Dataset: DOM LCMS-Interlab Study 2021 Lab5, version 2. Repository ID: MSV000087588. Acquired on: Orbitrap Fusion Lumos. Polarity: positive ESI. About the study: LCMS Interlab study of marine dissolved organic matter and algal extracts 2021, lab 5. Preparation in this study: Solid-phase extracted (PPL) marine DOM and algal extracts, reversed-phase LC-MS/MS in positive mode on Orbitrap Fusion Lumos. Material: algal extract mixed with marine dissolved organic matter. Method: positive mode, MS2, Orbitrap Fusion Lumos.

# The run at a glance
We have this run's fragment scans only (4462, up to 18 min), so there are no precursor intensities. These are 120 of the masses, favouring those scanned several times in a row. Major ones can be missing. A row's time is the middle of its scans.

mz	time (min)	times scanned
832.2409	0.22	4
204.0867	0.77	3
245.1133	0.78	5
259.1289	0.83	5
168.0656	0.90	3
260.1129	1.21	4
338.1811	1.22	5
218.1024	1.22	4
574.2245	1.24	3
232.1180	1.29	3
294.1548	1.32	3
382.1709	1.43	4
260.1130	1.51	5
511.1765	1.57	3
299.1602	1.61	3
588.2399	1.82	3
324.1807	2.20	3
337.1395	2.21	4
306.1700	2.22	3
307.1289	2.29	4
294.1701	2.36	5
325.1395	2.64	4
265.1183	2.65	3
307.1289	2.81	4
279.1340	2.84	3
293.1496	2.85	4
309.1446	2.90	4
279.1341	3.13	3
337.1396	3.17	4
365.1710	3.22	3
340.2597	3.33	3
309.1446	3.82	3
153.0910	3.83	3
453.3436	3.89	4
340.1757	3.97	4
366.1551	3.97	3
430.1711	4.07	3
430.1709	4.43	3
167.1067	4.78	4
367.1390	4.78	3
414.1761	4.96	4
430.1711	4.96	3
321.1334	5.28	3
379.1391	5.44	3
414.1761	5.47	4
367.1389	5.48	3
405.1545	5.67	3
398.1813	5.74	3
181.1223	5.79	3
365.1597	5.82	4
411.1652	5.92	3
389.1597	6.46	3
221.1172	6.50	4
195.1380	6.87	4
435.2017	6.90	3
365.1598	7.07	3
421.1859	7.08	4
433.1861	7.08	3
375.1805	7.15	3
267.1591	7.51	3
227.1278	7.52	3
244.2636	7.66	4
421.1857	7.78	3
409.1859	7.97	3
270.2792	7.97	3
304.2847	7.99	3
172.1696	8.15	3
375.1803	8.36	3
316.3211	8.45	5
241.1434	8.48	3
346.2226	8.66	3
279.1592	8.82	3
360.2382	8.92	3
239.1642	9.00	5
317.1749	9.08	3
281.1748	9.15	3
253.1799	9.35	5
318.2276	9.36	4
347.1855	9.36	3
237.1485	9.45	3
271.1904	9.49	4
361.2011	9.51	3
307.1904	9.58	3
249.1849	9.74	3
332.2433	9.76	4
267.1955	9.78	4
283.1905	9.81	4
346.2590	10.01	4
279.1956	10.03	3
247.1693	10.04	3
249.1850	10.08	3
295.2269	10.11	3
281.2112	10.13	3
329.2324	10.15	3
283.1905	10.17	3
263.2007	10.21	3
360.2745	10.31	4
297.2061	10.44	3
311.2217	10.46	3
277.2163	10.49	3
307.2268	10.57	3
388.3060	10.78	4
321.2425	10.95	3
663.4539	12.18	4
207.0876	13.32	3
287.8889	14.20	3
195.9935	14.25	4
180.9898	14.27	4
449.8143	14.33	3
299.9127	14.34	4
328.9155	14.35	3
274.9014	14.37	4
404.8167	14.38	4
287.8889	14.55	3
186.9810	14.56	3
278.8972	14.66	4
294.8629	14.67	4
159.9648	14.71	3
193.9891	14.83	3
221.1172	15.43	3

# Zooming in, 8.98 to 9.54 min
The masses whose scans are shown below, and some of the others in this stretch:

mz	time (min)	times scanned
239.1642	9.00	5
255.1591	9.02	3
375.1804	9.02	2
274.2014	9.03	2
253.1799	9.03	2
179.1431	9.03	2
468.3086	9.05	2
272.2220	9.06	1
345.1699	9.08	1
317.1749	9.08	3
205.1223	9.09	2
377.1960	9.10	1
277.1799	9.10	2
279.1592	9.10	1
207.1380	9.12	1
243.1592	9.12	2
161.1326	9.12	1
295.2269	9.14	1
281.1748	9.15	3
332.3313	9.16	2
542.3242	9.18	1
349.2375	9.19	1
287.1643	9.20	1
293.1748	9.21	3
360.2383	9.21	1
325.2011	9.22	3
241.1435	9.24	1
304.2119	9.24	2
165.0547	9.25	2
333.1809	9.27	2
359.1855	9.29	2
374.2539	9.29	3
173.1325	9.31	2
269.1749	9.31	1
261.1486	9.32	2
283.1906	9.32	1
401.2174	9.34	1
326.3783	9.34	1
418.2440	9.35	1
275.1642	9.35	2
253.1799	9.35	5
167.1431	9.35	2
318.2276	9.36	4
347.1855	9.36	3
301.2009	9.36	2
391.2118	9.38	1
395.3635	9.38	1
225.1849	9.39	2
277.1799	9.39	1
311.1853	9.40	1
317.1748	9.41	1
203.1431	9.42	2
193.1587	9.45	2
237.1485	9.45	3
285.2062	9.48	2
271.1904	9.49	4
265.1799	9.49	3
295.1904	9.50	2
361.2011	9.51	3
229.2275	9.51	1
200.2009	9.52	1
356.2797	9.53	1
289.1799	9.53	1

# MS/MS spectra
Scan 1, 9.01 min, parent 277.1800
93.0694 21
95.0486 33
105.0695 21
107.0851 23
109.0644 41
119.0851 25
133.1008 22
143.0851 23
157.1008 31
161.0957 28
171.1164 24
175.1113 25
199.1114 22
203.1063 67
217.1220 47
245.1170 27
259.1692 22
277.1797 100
Composition C17H25O3+; not identified further.

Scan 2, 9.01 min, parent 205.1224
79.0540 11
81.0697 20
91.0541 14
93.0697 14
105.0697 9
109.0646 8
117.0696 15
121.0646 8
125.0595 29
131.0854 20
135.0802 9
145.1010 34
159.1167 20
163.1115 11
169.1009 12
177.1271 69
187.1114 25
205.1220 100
Composition C13H17O2+; not identified further.

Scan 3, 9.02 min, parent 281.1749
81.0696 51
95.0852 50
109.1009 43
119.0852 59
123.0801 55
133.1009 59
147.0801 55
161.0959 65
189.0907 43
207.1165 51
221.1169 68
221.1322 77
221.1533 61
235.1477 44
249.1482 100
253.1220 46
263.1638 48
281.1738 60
Composition C16H25O4+; not identified further.

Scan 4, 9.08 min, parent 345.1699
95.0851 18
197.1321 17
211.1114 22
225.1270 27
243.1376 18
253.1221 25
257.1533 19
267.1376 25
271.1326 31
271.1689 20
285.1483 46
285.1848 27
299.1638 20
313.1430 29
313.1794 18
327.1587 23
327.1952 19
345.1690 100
Composition C20H25O5+; not identified further.

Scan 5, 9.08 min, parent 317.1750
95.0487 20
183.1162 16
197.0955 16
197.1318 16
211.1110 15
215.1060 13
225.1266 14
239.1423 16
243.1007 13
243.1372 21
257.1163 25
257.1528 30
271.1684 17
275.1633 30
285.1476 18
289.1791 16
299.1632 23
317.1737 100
Composition C19H25O4+; not identified further.

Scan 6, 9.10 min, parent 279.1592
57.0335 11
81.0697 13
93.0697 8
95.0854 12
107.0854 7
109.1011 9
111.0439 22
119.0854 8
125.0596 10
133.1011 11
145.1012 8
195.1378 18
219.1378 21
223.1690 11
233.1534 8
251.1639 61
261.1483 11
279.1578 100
Composition C16H23O4+; not identified further.

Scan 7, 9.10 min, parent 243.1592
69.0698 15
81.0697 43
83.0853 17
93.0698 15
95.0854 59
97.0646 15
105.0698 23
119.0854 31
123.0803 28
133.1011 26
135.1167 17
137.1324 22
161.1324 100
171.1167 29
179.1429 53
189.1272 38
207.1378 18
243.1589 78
Composition C13H23O4+; not identified further. Likely class: Fatty Acyls.

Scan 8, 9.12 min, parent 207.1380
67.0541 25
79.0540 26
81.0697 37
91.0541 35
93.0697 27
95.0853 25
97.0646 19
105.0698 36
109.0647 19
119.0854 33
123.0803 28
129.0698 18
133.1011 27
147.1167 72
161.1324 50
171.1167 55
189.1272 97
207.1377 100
Composition C13H19O2+; not identified further.

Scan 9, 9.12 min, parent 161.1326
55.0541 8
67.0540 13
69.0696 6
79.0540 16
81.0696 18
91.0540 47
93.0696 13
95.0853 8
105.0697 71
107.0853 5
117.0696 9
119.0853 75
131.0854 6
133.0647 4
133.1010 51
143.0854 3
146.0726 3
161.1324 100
Composition C12H17+; not identified further.

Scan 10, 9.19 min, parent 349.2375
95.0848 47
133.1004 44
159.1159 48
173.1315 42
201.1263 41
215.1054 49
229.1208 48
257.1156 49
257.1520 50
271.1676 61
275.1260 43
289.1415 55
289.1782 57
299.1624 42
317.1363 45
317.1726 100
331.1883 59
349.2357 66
Likely formula C21H32O4 ([M+H]+, ion C21H33O4+).

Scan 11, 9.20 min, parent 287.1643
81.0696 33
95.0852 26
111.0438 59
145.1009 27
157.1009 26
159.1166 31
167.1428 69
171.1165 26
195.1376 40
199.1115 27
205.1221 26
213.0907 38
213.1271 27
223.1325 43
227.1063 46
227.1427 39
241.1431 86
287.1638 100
Composition C18H23O3+; not identified further.

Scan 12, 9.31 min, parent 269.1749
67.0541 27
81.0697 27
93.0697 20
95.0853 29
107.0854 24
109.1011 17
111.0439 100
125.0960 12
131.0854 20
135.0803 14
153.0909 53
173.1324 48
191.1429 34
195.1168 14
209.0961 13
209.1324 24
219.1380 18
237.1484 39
Composition C15H25O4+; not identified further.

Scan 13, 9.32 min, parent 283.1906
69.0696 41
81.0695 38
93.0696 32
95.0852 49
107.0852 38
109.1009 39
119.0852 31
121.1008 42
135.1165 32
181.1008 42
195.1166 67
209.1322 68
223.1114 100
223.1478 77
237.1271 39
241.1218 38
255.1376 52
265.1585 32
Ion formula probably C16H27O4+.

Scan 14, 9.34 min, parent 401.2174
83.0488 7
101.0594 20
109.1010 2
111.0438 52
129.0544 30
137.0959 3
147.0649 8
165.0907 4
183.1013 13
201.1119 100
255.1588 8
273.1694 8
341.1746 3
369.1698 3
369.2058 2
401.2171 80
Composition C20H33O8+; not identified further.

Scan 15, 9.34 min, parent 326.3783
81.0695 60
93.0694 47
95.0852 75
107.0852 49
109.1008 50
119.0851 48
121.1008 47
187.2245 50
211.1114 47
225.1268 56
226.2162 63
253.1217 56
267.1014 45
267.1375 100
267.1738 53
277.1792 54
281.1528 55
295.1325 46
Ion formula probably C22H48N+. The call may need more than this one scan. Much of the strong signal is not assigned to this ion.

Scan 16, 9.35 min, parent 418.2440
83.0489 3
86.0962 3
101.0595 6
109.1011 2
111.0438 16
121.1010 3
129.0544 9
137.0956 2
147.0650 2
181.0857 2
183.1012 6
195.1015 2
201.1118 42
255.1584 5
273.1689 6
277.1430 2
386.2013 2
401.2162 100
[M+NH4]+ of C20H32O8; best candidate, uncertain: (AA-BD)2 cylic, O=C1CCCCC(=O)OCCCCOC(=O)CCCCC(=O)OCCCCO1.
Ranked candidates for C20H32O8 [M+NH4]+: (AA-BD)2 cylic, O=C1CCCCC(=O)OCCCCOC(=O)CCCCC(=O)OCCCCO1: 0.68; other: 0.32

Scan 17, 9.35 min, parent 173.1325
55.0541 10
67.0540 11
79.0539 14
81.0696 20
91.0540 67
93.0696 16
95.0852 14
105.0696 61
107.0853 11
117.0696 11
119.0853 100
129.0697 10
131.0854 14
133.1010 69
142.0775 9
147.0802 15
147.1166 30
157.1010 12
Composition C13H17+; not identified further.

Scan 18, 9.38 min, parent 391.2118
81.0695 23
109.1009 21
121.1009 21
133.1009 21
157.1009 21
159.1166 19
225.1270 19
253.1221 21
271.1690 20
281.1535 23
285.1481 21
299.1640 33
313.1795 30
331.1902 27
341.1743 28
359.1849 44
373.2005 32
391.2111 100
Composition C22H31O6+; not identified further.

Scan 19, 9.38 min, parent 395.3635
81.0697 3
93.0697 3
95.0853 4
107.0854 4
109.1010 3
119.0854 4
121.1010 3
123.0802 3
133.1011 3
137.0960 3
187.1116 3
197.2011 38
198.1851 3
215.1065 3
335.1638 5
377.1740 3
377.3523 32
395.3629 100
Ion formula probably C24H47N2O2+.

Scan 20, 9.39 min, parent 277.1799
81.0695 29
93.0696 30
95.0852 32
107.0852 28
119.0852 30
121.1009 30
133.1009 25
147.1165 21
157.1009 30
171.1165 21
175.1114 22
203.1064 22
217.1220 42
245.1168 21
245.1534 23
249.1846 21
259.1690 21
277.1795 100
Composition C17H25O3+; not identified further.

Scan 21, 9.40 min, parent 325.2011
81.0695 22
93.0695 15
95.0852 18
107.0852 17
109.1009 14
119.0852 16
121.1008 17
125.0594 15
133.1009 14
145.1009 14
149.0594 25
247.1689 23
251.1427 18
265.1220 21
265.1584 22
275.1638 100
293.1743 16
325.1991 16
Composition C18H29O5+; not identified further.

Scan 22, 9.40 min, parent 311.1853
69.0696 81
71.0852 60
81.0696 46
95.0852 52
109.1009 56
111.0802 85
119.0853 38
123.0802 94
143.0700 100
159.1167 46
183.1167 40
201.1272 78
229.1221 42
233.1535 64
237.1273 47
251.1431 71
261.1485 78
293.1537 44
Likely formula C17H26O5 ([M+H]+, ion C17H27O5+).

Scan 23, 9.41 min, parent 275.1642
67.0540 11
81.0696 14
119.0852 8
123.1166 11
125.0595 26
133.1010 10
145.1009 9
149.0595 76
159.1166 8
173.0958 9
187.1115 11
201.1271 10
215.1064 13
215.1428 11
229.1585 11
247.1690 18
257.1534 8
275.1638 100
Composition C17H23O3+; not identified further.

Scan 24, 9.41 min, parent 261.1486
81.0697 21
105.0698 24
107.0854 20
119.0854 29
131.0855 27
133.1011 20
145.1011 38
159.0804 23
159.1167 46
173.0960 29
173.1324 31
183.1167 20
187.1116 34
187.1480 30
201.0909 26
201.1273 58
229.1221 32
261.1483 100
Composition C16H21O3+; not identified further.

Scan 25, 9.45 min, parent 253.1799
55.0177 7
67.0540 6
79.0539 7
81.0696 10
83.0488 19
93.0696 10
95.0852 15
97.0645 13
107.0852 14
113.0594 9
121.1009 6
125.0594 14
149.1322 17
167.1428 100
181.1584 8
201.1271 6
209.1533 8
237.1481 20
Composition C15H25O3+; not identified further.

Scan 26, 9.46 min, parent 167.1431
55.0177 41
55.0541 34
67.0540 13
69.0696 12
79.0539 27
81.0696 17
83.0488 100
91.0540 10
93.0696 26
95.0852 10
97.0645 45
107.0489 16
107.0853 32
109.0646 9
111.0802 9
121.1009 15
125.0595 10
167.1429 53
Composition C11H19O+; not identified further.

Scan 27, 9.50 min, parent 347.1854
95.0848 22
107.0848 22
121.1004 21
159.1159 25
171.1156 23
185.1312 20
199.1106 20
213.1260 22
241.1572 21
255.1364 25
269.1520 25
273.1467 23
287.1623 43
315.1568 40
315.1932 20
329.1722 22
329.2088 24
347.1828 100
Composition C20H27O5+; not identified further.

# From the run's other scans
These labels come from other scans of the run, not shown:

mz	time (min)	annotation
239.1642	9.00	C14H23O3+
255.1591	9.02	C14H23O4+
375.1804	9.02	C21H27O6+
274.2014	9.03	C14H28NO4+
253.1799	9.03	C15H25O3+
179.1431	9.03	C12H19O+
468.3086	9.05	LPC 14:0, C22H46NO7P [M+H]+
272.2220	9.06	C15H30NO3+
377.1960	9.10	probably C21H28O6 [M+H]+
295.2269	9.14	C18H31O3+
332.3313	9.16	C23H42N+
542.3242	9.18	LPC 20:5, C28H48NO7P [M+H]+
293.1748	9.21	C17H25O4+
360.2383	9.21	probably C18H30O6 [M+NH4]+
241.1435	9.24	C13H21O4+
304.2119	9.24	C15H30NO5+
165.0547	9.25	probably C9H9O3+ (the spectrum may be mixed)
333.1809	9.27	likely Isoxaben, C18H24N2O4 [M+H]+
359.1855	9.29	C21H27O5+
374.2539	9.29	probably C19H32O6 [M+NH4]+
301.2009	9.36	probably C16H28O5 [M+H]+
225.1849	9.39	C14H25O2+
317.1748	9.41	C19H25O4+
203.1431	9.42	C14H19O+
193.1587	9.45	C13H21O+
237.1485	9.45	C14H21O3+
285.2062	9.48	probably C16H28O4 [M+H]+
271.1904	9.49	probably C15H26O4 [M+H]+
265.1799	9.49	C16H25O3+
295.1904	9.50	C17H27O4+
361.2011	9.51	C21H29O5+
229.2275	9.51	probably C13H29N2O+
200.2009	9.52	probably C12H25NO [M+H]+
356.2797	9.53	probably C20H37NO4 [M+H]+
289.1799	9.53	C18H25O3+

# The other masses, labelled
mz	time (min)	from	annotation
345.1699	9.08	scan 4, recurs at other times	C20H25O5+ (perhaps background, or a peak's tail)
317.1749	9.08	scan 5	C19H25O4+
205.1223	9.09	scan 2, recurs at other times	C13H17O2+ (perhaps background, or a peak's tail)
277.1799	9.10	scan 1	C17H25O3+
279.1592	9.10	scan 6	C16H23O4+
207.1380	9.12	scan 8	C13H19O2+
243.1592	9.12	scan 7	C13H23O4+
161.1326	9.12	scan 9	C12H17+, in a PEG-type series, so probably a contaminant
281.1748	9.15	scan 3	C16H25O4+
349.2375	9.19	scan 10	probably C21H32O4 [M+H]+
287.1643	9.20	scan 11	C18H23O3+
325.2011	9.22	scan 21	C18H29O5+
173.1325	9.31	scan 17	C13H17+
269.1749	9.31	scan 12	C15H25O4+
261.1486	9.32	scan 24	C16H21O3+
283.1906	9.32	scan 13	tentatively C16H27O4+
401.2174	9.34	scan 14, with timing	probably [M+H]+ of the molecule that gives 418.2440 (tentatively (AA-BD)2 cylic), usually a lab contaminant
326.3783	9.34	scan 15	tentatively C22H48N+ (the spectrum may be mixed)
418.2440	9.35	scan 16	tentatively (AA-BD)2 cylic, C20H32O8 [M+NH4]+, usually a lab contaminant
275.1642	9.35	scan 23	C17H23O3+
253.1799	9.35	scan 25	C15H25O3+
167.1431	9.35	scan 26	C11H19O+
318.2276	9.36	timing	probably [M+NH4]+ of the molecule that gives 301.2009 (C16H28O5)
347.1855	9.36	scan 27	C20H27O5+
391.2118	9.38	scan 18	C22H31O6+
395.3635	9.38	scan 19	tentatively C24H47N2O2+
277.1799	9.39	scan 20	C17H25O3+
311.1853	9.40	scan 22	probably C17H26O5 [M+H]+

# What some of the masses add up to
- At 9.35 min, 2 masses probably come from one molecule, tentatively (AA-BD)2 cylic (C20H32O8), usually a lab contaminant: 418.2440 [M+NH4]+ and 401.2174 [M+H]+.
- At 9.36 min, 2 masses probably come from one molecule, C16H28O5: 301.2009 [M+H]+ and 318.2276 [M+NH4]+.